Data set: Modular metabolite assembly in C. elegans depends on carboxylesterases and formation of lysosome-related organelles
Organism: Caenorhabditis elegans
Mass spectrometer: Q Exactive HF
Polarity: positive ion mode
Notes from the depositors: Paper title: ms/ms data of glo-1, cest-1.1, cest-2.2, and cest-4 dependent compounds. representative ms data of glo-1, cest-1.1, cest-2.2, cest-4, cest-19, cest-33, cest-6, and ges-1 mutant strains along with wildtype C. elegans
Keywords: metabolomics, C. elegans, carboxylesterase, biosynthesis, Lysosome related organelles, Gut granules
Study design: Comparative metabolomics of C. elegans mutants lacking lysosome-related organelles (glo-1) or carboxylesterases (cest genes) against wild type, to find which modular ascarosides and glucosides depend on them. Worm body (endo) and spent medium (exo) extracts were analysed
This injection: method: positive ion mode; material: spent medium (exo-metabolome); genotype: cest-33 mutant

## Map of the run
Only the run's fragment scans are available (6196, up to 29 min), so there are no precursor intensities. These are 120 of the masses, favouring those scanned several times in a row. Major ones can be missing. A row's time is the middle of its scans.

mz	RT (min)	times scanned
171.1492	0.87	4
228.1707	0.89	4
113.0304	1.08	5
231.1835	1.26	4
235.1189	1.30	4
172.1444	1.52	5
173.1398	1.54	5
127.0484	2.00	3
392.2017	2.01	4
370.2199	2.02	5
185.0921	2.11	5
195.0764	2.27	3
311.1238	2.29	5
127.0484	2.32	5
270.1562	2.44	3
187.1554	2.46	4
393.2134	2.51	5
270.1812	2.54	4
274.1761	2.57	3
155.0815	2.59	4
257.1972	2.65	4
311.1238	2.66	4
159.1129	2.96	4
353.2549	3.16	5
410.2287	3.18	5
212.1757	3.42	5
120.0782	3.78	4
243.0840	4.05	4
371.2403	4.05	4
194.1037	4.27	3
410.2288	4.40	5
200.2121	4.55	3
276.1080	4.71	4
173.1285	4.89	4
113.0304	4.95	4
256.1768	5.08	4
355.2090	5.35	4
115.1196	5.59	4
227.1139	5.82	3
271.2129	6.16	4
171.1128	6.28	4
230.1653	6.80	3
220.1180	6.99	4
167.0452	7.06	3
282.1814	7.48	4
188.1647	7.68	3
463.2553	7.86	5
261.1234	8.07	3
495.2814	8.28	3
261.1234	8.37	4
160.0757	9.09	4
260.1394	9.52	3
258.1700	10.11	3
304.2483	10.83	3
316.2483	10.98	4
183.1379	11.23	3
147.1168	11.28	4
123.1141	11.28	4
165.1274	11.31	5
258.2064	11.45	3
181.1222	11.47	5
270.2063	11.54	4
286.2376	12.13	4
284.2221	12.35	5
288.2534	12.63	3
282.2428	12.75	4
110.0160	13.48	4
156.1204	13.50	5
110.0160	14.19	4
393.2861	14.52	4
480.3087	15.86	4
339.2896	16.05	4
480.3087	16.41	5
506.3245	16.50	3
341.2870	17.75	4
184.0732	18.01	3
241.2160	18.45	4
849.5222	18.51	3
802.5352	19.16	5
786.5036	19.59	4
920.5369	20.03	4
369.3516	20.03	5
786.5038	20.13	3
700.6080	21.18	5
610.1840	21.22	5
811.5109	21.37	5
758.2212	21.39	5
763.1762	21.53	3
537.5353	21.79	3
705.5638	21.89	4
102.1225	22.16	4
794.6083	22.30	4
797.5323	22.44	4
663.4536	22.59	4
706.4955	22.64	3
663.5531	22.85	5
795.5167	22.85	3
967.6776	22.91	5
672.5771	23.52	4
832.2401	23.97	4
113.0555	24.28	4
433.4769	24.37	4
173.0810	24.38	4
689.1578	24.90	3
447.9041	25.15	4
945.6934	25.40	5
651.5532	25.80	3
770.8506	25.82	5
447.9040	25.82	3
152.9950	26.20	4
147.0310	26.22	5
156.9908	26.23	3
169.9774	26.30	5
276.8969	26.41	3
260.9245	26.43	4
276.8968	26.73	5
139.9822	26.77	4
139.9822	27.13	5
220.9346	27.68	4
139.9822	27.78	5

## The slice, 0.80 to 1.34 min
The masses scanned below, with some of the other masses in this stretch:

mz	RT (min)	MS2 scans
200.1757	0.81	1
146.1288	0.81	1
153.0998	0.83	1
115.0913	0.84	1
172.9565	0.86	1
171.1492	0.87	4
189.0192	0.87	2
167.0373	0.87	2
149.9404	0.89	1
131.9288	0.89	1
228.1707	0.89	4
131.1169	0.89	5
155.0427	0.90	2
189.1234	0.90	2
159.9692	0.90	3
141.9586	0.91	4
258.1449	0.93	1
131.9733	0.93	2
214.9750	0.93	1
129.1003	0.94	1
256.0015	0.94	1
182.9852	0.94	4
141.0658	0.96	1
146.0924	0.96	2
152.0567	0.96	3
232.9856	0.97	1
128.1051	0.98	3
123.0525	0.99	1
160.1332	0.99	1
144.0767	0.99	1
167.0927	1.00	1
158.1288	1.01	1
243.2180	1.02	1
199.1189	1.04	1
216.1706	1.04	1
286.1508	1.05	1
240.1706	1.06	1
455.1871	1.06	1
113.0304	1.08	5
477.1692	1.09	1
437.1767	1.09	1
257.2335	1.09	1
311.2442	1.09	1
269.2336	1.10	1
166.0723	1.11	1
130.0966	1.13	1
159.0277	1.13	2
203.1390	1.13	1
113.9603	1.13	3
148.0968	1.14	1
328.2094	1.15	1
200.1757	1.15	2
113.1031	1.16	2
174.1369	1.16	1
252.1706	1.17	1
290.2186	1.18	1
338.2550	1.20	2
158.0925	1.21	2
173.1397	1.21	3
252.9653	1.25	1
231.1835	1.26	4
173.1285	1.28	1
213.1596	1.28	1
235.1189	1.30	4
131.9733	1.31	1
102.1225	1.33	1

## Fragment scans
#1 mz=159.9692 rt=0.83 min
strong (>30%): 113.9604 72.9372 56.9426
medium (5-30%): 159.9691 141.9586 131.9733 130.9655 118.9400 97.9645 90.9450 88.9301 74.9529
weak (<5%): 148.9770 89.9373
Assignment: Likely inorganic or metal-containing ion.

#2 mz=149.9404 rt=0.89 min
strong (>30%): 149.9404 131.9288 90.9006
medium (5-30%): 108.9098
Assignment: Likely inorganic or metal-containing ion.

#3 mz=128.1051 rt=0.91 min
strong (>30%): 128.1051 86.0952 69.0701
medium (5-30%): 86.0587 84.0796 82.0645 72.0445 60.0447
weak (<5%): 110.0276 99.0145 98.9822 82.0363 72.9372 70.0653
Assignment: Neutral losses: C2H2O to 86.0952. Fragments with one fitting formula: 82.0645 C5H8N+. No formula scored well. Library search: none.

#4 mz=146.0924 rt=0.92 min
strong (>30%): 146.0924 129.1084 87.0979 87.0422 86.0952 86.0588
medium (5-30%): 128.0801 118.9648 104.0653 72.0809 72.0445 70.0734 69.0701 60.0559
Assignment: C5H12N3O2+; most likely C5H11N3O2 as [M+H]+. No structure assigned.

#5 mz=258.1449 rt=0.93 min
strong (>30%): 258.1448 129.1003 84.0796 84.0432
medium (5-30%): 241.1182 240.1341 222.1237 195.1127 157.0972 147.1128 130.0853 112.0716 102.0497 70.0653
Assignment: C11H20N3O4+; most likely C11H19N3O4 as [M+H]+. No structure assigned. A better scan would help confirm this.
Ranked candidates: 13% NC(CCC(=O)NC1CCCCNC1=O)C(=O)O as [M+H]+ (in silico); 3% gamma-Glutamyllysine, NCCCCC(NC(=O)CCC(N)C(=O)O)C(=O)O as [M+H-H2O]+; 3% 4-amino-5-oxo-5-[(2-oxoazepan-3-yl)amino]pentanoic acid, NC(CCC(=O)O)C(=O)NC1CCCCNC1=O as [M+H]+; 81% other
Peaks: m/z 70.0653 C4H8N+; m/z 84.0432 C4H6NO+; m/z 84.0796 C5H10N+; m/z 130.0853 C6H12NO2+; m/z 147.1128 C6H15N2O2+; m/z 157.0972 C7H13N2O2+; m/z 195.1127 C10H15N2O2+; m/z 222.1237 C11H16N3O2+; m/z 240.1341 C11H18N3O3+; m/z 241.1182 C11H17N2O4+; m/z 258.1448 C11H20N3O4+ (precursor)

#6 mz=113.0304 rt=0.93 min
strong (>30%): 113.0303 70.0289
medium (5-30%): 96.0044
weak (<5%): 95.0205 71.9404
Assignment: Neutral losses: NH3 to 96.0044. No formula scored well. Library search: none.

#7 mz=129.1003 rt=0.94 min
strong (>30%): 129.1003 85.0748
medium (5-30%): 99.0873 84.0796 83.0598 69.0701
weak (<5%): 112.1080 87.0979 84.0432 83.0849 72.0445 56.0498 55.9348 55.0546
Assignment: Neutral losses: CH3NO to 84.0796. Fragments with one fitting formula: 83.0598 C4H7N2+. No formula scored well. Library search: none.

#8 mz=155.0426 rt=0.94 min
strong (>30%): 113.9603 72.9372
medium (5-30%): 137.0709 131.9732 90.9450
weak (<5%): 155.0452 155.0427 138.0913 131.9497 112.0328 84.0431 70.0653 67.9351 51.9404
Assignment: Tentative composition C4H8N2NaO3+. Some main peaks are unassigned, so the spectrum may be mixed.

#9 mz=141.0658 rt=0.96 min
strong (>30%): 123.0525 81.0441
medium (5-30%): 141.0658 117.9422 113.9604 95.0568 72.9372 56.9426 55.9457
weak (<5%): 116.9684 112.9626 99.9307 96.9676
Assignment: The ion is C6H9N2O2+. A better scan would help confirm this.

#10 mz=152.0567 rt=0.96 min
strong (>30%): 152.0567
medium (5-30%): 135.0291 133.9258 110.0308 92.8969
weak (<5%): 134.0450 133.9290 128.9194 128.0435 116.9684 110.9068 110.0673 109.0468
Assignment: The ion is C5H6N5O+. A better scan would help confirm this.

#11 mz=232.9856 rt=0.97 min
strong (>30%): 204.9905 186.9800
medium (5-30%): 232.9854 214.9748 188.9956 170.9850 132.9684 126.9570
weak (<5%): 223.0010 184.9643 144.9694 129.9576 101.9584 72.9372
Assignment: Likely inorganic or metal-containing ion.

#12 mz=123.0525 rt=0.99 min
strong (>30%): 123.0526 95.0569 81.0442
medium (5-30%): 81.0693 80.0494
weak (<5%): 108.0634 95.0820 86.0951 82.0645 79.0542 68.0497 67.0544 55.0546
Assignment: Neutral losses: CO to 95.0569. Fragments with one fitting formula: 81.0442 C4H5N2+. No formula scored well. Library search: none.

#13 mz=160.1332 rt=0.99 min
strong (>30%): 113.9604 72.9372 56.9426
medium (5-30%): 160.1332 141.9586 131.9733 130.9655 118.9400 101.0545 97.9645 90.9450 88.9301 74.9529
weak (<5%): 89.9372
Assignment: Tentative composition C8H18NO2+. Some main peaks are unassigned, so the spectrum may be mixed.

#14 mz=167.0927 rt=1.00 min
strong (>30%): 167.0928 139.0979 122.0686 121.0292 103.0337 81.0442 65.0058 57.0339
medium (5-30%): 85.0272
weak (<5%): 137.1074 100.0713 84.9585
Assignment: Tentative composition C7H11N4O+. This spectrum alone may not be enough to confirm it. Some main peaks are unassigned, so the spectrum may be mixed.

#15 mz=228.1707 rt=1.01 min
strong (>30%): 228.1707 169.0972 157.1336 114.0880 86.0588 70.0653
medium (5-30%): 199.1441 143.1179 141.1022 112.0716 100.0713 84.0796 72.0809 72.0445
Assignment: Tentative composition C11H22N3O2+.
Peaks: m/z 70.0653 C4H8N+; m/z 72.0445 C3H6NO+; m/z 72.0809 C4H10N+; m/z 84.0796 C5H10N+; m/z 86.0588 C4H8NO+; m/z 141.1022 C7H13N2O+; m/z 143.1179 C7H15N2O+; m/z 157.1336 C8H17N2O+; m/z 169.0972 C8H13N2O2+; m/z 199.1441 C10H19N2O2+; m/z 228.1707 C11H22N3O2+ (precursor)

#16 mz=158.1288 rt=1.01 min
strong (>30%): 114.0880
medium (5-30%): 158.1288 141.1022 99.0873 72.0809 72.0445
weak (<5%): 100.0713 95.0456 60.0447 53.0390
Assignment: C7H16N3O+; most likely C7H15N3O as [M+H]+. No structure assigned. Some main peaks are unassigned, so the spectrum may be mixed.

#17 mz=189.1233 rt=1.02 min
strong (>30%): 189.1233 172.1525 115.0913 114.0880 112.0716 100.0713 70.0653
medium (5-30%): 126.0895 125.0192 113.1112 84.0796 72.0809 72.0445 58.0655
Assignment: C8H17N2O3+; most likely C8H16N2O3 as [M+H]+. No structure assigned.

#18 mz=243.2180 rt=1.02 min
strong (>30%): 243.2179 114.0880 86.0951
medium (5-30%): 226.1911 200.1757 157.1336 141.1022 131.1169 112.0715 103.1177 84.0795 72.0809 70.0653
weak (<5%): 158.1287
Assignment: C12H27N4O+; most likely C12H26N4O as [M+H]+. No structure assigned.
Peaks: m/z 70.0653 C4H8N+; m/z 72.0809 C4H10N+; m/z 84.0795 C5H10N+; m/z 86.0951 C5H12N+; m/z 131.1169 C6H15N2O+; m/z 141.1022 C7H13N2O+; m/z 157.1336 C8H17N2O+; m/z 158.1287 C7H16N3O+; m/z 200.1757 C10H22N3O+; m/z 226.1911 C12H24N3O+; m/z 243.2179 C12H27N4O+ (precursor)

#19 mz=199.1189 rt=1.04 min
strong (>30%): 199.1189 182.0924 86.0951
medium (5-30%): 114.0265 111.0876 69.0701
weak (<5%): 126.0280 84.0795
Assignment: C8H15N4O2+; most likely C8H14N4O2 as [M+H]+. No structure assigned.
Ranked candidates for C8H14N4O2 [M+H]+: 14% CCC(C)C(N)c1nc(C(N)=O)no1; 4% CC(C)CC(N)c1nc(C(N)=O)no1; 82% other
Peaks: m/z 69.0701 C5H9+; m/z 86.0951 C5H12N+; m/z 182.0924 C8H12N3O2+; m/z 199.1189 C8H15N4O2+ (precursor)

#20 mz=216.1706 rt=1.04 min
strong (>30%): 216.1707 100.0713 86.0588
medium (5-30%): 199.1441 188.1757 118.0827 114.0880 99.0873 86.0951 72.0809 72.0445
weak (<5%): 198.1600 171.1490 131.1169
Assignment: Tentative composition C10H22N3O2+. This spectrum alone may not be enough to confirm it.

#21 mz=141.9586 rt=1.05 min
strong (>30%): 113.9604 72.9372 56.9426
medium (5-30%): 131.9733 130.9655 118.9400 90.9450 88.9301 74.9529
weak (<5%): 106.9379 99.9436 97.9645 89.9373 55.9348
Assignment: Likely inorganic or metal-containing ion.

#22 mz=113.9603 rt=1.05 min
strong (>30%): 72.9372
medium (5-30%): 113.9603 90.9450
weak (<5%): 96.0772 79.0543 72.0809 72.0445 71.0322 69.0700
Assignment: Likely inorganic or metal-containing ion.

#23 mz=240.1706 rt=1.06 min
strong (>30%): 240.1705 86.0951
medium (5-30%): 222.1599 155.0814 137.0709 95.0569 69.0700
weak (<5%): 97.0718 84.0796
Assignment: C12H22N3O2+; most likely C12H21N3O2 as [M+H]+. No structure assigned.
Ranked candidates for C12H21N3O2 [M+H]+: 14% CCCc1cc(C(=O)N(C)CC(C)(C)O)n[nH]1; 86% other
Peaks: m/z 69.0700 C5H9+; m/z 86.0951 C5H12N+; m/z 137.0709 C7H9N2O+; m/z 155.0814 C7H11N2O2+; m/z 222.1599 C12H20N3O+; m/z 240.1705 C12H22N3O2+ (precursor)

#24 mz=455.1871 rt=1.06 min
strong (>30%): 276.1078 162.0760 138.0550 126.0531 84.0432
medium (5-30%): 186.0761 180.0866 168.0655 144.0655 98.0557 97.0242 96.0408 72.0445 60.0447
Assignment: (NAG)(MUR)-None, CC(=O)NC1C(OC2C(CO)OC(O)C(N)C2OC(C)C(=O)O)OC(CO)C(O)C1O or a close isomer (C17H30N2O12, [M+H]+). Likely class: Organooxygen compounds.
Peaks: m/z 60.0447 C2H6NO+; m/z 72.0445 C3H6NO+; m/z 84.0432 C4H6NO+; m/z 138.0550 C7H8NO2+; m/z 144.0655 C6H10NO3+; m/z 162.0760 C6H12NO4+; m/z 168.0655 C8H10NO3+; m/z 180.0866 C6H14NO5+; m/z 186.0761 C8H12NO4+

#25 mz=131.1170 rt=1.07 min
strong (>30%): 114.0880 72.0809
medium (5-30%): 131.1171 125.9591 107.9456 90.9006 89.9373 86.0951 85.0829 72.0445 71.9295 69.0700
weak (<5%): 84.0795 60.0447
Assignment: C6H15N2O+; most likely C6H14N2O as [M+H]+. No structure assigned.

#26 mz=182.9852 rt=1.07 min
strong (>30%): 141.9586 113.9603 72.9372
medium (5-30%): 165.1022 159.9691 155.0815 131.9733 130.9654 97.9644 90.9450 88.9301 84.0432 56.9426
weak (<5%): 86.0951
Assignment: Likely inorganic or metal-containing ion.

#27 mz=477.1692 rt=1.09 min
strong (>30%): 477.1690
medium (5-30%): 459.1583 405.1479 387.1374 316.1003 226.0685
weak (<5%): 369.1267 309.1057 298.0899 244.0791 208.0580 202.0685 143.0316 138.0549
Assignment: Elutes with scan 24, and the two masses fit one molecule, C17H30N2O12, as [M+H]+ there and [M+Na]+ here. Without that clue: Tentatively (G)(NAM)-None, CC(=O)NC1C(O)OC(CO)C(OC2OC(CO)C(O)C(O)C2N)C1OC(C)C(=O)O (C17H30N2O12, [M+Na]+).
Ranked candidates for C17H30N2O12 [M+Na]+: 56% (G)(NAM)-None, CC(=O)NC1C(O)OC(CO)C(OC2OC(CO)C(O)C(O)C2N)C1OC(C)C(=O)O; 6% (NAG)(MUR)-None, CC(=O)NC1C(OC2C(CO)OC(O)C(N)C2OC(C)C(=O)O)OC(CO)C(O)C1O; 3% CC(=O)NC(C=O)C(OC(=O)C(C)OC1C(N)C(O)OC(CO)C1O)C(O)C(O)CO; 35% other
Peaks: m/z 138.0549 C7H8NO2+; m/z 143.0316 C4H8NaO4+; m/z 202.0685 C6H13NNaO5+; m/z 208.0580 C8H11NNaO4+; m/z 226.0685 C8H13NNaO5+; m/z 244.0791 C8H15NNaO6+; m/z 369.1267 C16H21N2O8+; m/z 387.1374 C16H23N2O9+; m/z 405.1479 C16H25N2O10+; m/z 459.1583 C17H28N2NaO11+; m/z 477.1690 C17H30N2NaO12+ (precursor)

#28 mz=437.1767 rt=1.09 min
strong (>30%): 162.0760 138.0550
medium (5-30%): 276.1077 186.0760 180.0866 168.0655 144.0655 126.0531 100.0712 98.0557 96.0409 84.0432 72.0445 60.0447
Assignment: Elutes with scan 24, and the two masses fit one molecule, C17H30N2O12, as [M+H]+ there and [M+H-H2O]+ here. [M+H-H2O]+ of C17H30N2O12; a weak lead is (NAG)(MUR)-None, CC(=O)NC1C(OC2C(CO)OC(O)C(N)C2OC(C)C(=O)O)OC(CO)C(O)C1O or something close to it. Another ion of the same compound would help confirm this.
Peaks: m/z 60.0447 C2H6NO+; m/z 72.0445 C3H6NO+; m/z 84.0432 C4H6NO+; m/z 138.0550 C7H8NO2+; m/z 144.0655 C6H10NO3+; m/z 162.0760 C6H12NO4+; m/z 168.0655 C8H10NO3+; m/z 180.0866 C6H14NO5+; m/z 186.0760 C8H12NO4+; m/z 276.1077 C11H18NO7+

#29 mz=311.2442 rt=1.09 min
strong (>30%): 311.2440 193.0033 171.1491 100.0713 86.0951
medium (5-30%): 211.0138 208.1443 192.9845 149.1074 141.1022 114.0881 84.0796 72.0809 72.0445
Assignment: Fragments with one fitting formula: 72.0809 C4H10N+, 72.0445 C3H6NO+. No formula scored well. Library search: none.

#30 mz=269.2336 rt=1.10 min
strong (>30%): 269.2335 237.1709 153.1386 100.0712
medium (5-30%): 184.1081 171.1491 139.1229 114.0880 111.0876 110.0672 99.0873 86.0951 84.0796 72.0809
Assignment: Fragments with one fitting formula: 139.1229 C8H15N2+, 72.0809 C4H10N+. No formula scored well. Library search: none.

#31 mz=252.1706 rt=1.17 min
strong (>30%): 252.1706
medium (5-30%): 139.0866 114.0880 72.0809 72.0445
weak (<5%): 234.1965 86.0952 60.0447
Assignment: Fragments with one fitting formula: 72.0809 C4H10N+, 72.0445 C3H6NO+. No formula scored well. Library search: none.

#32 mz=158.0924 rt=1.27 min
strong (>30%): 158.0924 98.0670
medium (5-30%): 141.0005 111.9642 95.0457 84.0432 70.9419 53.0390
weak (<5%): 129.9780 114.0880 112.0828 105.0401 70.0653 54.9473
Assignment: Tentative composition C6H12N3O2+. A better scan would help confirm this.

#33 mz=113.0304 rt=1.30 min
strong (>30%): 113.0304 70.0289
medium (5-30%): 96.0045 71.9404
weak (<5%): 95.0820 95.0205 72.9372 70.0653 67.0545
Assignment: Neutral losses: NH3 to 96.0045. No formula scored well. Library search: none.

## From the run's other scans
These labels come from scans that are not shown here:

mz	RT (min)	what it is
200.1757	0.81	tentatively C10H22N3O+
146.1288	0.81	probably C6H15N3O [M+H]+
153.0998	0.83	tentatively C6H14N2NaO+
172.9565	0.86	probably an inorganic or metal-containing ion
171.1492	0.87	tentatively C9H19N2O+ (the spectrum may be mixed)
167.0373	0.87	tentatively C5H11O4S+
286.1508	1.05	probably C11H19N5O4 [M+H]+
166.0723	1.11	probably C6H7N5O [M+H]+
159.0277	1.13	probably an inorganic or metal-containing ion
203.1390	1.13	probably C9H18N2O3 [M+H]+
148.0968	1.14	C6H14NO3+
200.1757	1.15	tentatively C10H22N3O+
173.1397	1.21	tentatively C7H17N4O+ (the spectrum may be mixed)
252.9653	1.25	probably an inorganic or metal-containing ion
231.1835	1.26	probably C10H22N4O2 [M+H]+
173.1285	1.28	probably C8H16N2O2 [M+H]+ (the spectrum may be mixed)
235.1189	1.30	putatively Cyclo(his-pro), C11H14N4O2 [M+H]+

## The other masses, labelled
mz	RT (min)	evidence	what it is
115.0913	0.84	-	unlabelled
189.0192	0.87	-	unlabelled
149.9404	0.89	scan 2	probably an inorganic or metal-containing ion
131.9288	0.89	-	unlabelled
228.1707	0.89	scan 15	tentatively C11H22N3O2+
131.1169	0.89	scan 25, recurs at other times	probably C6H14N2O [M+H]+ (perhaps background, or a peak's tail)
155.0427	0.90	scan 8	tentatively C4H8N2NaO3+ (the spectrum may be mixed)
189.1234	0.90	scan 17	probably C8H16N2O3 [M+H]+
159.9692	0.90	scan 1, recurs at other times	probably an inorganic or metal-containing ion (perhaps background, or a peak's tail)
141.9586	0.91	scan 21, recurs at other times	probably an inorganic or metal-containing ion (perhaps background, or a peak's tail)
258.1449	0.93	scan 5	probably C11H19N3O4 [M+H]+
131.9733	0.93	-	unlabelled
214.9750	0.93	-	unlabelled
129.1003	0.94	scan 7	unlabelled
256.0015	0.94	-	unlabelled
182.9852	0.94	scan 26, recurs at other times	probably an inorganic or metal-containing ion (perhaps background, or a peak's tail)
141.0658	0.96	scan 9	probably C6H9N2O2+
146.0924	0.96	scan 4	probably C5H11N3O2 [M+H]+
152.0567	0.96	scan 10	probably C5H6N5O+
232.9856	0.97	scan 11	probably an inorganic or metal-containing ion
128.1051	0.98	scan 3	unlabelled
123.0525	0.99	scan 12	unlabelled
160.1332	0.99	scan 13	tentatively C8H18NO2+ (the spectrum may be mixed)
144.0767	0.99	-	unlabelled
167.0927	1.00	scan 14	tentatively C7H11N4O+ (the spectrum may be mixed)
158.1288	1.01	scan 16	probably C7H15N3O [M+H]+ (the spectrum may be mixed)
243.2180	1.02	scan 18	probably C12H26N4O [M+H]+
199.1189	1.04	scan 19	probably C8H14N4O2 [M+H]+
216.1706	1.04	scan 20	tentatively C10H22N3O2+
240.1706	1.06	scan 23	probably C12H21N3O2 [M+H]+
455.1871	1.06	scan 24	(NAG)(MUR)-None or an isomer, C17H30N2O12 [M+H]+
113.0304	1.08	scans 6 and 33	unlabelled
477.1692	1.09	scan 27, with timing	tentatively (G)(NAM)-None, C17H30N2O12 [M+Na]+, though it may just be [M+Na]+ of the molecule that gives 455.1871 ((NAG)(MUR)-None or an isomer)
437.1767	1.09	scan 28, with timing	probably [M+H-H2O]+ of the molecule that gives 455.1871 ((NAG)(MUR)-None or an isomer)
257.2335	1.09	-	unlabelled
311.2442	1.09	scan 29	unlabelled
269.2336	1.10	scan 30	unlabelled
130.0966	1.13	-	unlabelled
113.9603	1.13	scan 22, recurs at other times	probably an inorganic or metal-containing ion (perhaps background, or a peak's tail)
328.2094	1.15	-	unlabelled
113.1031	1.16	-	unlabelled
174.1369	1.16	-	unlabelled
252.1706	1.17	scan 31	unlabelled
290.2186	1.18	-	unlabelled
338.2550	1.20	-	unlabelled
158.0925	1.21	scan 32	tentatively C6H12N3O2+
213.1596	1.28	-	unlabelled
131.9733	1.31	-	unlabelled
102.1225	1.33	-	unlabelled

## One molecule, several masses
- At 1.06 min, 2 masses probably come from one molecule, (NAG)(MUR)-None or an isomer (C17H30N2O12): 455.1871 [M+H]+ and 437.1767 [M+H-H2O]+.